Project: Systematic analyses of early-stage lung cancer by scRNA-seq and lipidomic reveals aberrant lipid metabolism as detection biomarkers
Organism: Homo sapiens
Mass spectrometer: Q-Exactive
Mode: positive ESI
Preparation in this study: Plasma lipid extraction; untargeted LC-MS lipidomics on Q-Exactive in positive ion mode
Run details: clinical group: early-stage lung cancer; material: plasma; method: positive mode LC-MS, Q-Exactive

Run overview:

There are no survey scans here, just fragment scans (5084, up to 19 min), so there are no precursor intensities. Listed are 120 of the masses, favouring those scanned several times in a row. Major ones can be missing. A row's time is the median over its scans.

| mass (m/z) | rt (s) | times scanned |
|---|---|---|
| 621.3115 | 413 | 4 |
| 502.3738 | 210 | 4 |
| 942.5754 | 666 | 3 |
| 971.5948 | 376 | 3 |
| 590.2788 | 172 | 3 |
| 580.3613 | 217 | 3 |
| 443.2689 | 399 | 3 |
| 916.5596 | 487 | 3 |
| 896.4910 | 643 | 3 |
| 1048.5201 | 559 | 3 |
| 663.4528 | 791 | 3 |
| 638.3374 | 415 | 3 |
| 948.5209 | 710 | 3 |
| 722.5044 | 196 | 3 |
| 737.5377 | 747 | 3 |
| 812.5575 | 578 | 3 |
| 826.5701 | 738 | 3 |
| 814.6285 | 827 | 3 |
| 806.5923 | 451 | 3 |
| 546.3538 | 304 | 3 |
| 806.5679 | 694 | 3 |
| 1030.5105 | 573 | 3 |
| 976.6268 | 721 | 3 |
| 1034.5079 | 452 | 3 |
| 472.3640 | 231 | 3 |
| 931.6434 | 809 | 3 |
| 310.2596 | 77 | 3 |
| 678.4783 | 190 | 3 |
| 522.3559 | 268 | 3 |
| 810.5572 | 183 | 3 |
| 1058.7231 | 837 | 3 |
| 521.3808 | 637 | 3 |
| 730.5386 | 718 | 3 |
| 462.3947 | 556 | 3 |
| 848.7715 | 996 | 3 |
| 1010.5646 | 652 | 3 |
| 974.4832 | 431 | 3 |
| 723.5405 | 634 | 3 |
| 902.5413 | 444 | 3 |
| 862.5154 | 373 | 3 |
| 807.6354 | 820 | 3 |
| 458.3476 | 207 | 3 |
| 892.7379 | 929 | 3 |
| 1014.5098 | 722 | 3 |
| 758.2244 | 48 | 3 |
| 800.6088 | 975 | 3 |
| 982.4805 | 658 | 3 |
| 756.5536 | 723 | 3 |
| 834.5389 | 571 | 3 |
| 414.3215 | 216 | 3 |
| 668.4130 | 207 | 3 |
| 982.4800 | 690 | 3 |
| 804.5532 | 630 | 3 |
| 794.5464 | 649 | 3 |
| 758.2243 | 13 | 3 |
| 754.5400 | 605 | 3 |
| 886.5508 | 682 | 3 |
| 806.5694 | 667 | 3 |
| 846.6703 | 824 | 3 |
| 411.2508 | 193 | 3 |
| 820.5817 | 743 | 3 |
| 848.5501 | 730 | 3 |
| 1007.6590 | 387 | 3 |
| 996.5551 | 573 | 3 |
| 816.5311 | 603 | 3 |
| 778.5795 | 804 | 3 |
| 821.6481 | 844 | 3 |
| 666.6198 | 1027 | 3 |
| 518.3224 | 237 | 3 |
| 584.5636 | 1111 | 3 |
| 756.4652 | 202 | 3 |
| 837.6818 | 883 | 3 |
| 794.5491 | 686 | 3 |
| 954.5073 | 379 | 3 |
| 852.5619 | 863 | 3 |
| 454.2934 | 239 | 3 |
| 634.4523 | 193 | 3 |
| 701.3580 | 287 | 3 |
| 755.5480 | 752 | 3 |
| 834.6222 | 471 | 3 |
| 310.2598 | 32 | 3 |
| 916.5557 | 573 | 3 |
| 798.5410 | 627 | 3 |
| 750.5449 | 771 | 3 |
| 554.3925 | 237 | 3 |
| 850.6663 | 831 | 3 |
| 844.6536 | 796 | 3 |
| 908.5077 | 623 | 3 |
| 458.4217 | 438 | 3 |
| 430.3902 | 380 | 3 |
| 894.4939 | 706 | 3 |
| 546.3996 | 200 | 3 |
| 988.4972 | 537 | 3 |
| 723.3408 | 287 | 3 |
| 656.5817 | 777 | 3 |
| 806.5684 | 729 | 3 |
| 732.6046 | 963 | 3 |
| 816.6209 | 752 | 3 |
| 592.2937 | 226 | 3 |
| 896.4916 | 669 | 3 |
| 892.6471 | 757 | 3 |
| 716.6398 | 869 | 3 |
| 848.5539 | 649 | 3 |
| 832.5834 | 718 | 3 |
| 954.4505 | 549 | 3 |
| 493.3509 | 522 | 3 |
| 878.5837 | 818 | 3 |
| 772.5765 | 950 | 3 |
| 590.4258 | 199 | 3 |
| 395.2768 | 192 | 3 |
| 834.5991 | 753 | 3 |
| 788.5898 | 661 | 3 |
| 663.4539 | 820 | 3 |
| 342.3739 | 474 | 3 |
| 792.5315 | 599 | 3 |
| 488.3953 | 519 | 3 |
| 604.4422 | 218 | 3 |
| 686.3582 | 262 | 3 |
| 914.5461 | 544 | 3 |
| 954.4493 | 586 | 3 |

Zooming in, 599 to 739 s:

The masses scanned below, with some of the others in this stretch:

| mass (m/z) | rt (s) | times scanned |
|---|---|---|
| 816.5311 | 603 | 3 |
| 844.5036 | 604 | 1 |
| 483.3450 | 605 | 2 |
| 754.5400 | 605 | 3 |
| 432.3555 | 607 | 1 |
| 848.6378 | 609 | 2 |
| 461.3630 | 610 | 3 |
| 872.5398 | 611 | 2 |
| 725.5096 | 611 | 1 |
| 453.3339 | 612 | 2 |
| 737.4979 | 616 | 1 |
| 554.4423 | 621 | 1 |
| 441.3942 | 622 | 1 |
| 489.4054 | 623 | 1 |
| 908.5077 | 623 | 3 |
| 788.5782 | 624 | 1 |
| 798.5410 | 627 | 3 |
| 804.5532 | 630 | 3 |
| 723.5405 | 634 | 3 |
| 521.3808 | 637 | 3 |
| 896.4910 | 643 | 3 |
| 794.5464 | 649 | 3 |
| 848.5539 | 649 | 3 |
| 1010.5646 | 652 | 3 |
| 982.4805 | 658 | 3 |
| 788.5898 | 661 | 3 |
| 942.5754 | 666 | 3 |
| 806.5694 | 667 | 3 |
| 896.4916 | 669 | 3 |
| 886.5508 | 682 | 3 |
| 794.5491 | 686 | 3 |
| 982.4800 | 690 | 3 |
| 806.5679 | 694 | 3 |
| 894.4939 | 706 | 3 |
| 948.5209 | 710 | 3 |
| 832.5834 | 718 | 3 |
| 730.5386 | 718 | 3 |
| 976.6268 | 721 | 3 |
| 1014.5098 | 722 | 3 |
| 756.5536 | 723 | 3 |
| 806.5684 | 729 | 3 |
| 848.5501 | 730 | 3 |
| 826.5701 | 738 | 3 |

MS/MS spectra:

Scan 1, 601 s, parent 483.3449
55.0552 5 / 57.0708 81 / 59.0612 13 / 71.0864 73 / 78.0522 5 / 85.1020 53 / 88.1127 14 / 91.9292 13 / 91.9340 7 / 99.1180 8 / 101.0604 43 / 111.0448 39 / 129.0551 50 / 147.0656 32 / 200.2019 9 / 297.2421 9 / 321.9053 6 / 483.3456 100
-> Tentatively 2-O-(8-methylnonyl) 1-O-undecyl benzene-1,2-dicarboxylate, CCCCCCCCCCCOC(=O)c1ccccc1C(=O)OCCCCCCCC(C)C or a related isomer (C29H48O4, [M+Na]+). Another ion of the same compound would help confirm this.
Peak formulas, by exact mass: 55.0552: C4H7+ | 57.0708: C4H9+ | 71.0864: C5H11+ | 85.1020: C6H13+ | 99.1180: C7H15+ | 101.0604: C5H9O2+ | 111.0448: C6H7O2+ | 129.0551: C6H9O3+ | 147.0656: C6H11O4+ | 483.3456: C29H48NaO4+ (precursor)

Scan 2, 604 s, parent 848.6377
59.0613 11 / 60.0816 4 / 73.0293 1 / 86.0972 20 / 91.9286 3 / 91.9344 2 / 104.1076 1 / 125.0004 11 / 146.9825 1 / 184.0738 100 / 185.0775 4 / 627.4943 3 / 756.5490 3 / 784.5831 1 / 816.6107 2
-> Small ions: 86.0972 C5H12N+, 59.0613 C2H7N2+. No confident formula. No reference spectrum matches.

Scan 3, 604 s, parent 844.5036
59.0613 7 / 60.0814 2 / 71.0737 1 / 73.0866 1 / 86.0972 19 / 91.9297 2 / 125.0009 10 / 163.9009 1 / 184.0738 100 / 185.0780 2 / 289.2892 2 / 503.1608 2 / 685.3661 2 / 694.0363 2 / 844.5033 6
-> Small ions: 86.0972 C5H12N+, 59.0613 C2H7N2+. No confident formula. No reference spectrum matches.

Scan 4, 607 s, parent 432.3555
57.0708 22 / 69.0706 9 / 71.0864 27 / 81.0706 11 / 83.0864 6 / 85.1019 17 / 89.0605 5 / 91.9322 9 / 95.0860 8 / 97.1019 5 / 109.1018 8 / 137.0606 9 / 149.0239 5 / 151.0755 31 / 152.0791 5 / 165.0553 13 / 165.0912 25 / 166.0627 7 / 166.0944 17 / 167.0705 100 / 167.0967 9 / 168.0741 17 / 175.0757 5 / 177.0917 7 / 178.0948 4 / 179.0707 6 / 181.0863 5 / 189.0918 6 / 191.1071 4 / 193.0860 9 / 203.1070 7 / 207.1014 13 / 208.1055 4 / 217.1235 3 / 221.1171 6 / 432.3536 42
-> Ion formula probably C28H47O3+. What was isolated is the M+1 isotope of that ion.

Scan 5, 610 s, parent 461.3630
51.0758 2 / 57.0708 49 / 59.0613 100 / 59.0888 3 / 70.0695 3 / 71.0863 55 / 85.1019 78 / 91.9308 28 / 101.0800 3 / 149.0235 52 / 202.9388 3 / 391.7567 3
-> Ion formula C29H49O4+; adduct and structure open. Class: Benzene and substituted derivatives.
Peak formulas, by exact mass: 57.0708: C4H9+ | 71.0863: C5H11+ | 85.1019: C6H13+ | 149.0235: C8H5O3+

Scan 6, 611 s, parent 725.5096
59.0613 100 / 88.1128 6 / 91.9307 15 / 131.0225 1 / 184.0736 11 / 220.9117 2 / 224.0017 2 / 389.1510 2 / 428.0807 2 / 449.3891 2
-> Small ions: 88.1128 C5H14N+, 59.0613 C2H7N2+. No confident formula. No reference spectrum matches.

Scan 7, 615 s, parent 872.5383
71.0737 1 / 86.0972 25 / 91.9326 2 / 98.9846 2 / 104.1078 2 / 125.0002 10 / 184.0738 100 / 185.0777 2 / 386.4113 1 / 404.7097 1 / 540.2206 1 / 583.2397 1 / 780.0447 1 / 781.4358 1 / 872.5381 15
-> Ion formula probably C47H80NNaO10P+. Another ion of the same compound would help confirm this.
Peak formulas, by exact mass: 86.0972: C5H12N+ | 872.5381: C47H80NNaO10P+ (precursor)

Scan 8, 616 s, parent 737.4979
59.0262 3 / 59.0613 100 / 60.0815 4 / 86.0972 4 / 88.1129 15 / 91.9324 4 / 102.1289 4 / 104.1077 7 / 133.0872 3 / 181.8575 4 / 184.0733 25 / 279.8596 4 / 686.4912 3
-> Small ions: 104.1077 C5H14NO+, 88.1129 C5H14N+, 59.0613 C2H7N2+. No confident formula. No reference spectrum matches.

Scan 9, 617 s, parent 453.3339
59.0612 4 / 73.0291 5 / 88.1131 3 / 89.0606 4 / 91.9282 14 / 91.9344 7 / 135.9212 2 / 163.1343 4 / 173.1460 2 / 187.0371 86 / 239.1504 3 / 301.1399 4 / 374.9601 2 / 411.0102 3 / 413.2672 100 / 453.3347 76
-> Ion formula probably C28H46NaO3+. Another ion of the same compound would help confirm this.

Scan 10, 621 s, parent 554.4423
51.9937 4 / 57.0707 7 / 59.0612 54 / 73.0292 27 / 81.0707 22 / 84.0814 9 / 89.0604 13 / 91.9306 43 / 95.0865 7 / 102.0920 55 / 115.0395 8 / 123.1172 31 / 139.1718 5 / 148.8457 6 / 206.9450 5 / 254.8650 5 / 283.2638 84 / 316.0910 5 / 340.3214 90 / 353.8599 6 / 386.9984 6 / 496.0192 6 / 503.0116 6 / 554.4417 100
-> Ion formula C32H60NO6+; adduct and structure open. A better scan would help confirm this.
Peak formulas, by exact mass: 57.0707: C4H9+ | 73.0292: C3H5O2+ | 81.0707: C6H9+ | 84.0814: C5H10N+ | 95.0865: C7H11+ | 102.0920: C5H12NO+ | 115.0395: C5H7O3+ | 123.1172: C9H15+ | 283.2638: C18H35O2+ | 340.3214: C21H42NO2+ | 554.4417: C32H60NO6+ (precursor)

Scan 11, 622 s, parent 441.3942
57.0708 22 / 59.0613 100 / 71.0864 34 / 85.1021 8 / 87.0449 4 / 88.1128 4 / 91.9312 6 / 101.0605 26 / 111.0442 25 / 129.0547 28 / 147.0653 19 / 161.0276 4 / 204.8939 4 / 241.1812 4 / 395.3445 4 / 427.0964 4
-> Ion C27H53O4+, likely [M+H]+ of C27H52O4; structure open. Class: Fatty Acyls.
Peak formulas, by exact mass: 57.0708: C4H9+ | 71.0864: C5H11+ | 85.1021: C6H13+ | 87.0449: C4H7O2+ | 101.0605: C5H9O2+ | 111.0442: C6H7O2+ | 129.0547: C6H9O3+ | 147.0653: C6H11O4+ | 241.1812: C14H25O3+
Ranked candidates for C27H52O4 [M+H]+: CCCCCCCCCCCCCOC(=O)CCCCC(=O)OCCCCCCCC (in silico) (14%) | other (86%)

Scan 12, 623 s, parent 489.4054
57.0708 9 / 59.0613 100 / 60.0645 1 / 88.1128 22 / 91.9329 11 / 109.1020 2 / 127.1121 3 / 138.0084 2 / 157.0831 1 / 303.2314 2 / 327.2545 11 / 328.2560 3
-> Small ions: 88.1128 C5H14N+, 59.0613 C2H7N2+, 57.0708 C4H9+. No confident formula. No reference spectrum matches.

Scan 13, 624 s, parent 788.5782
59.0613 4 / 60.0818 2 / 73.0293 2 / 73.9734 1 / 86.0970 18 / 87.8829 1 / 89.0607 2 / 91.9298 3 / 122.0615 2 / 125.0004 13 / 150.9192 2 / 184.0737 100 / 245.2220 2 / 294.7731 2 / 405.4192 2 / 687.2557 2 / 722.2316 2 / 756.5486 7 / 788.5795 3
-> Ion formula probably C43H83NO9P+.
Peak formulas, by exact mass: 86.0970: C5H12N+ | 125.0004: C2H6O4P+ | 788.5795: C43H83NO9P+ (precursor)

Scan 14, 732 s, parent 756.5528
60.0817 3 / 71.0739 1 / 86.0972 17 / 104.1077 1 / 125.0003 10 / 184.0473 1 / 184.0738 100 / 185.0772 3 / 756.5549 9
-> phosphatidylcholine; PC 34:3; C42H78NO8P; [M+H]+. Only the total of carbons and double bonds is known.
Peak formulas, by exact mass: 86.0972: C5H12N+ | 125.0003: C2H6O4P+ | 756.5549: C42H79NO8P+ (precursor)

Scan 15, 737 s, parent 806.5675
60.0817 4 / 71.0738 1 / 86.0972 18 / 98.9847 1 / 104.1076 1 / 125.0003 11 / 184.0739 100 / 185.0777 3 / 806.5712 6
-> PC 38:6, C46H80NO8P, [M+H]+; phosphatidylcholine by its class-specific fragments. Only the total of carbons and double bonds is known.
Peak formulas, by exact mass: 86.0972: C5H12N+ | 125.0003: C2H6O4P+ | 806.5712: C46H81NO8P+ (precursor)

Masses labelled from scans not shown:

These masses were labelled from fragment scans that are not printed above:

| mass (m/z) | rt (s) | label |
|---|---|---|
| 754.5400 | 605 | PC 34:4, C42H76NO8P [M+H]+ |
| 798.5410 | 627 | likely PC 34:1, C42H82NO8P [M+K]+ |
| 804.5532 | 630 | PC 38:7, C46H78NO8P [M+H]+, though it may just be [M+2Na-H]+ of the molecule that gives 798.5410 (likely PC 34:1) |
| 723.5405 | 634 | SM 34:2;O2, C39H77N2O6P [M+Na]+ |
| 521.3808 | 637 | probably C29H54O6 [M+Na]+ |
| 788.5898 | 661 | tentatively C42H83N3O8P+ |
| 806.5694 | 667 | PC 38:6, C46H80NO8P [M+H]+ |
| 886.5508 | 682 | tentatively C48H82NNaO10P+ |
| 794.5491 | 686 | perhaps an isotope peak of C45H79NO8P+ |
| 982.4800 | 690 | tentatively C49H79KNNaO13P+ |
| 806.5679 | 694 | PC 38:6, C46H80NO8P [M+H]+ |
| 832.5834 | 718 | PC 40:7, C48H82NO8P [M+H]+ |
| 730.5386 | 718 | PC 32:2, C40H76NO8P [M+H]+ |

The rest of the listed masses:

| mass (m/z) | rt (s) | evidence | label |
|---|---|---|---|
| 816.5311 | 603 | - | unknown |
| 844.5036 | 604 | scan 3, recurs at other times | unknown (perhaps background, or a peak's tail) |
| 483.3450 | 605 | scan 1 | tentatively 2-O-(8-methylnonyl) 1-O-undecyl benzene-1,2-dicarboxylate or an isomer, C29H48O4 [M+Na]+, usually a lab contaminant |
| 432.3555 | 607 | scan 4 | perhaps an isotope peak of C28H47O3+ |
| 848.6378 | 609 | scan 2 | unknown |
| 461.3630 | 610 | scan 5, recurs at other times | C29H49O4+ (perhaps background, or a peak's tail) |
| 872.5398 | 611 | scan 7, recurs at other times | tentatively C47H80NNaO10P+ (perhaps background, or a peak's tail) |
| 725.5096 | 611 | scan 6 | unknown |
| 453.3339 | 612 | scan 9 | tentatively C28H46NaO3+ |
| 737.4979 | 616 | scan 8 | unknown |
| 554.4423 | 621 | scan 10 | probably C32H60NO6+ |
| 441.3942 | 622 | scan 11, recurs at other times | probably C27H52O4 [M+H]+ (perhaps background, or a peak's tail) |
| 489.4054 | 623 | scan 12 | unknown |
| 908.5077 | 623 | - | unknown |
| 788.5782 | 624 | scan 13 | tentatively C43H83NO9P+ |
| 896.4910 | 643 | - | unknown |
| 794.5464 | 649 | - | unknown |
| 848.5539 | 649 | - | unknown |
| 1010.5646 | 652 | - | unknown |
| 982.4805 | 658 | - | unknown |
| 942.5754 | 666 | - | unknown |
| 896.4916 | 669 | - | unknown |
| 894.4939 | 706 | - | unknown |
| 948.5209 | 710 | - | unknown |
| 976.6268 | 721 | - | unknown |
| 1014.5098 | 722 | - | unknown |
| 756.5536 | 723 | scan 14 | PC 34:3, C42H78NO8P [M+H]+ |
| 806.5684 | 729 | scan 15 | PC 38:6, C46H80NO8P [M+H]+ |
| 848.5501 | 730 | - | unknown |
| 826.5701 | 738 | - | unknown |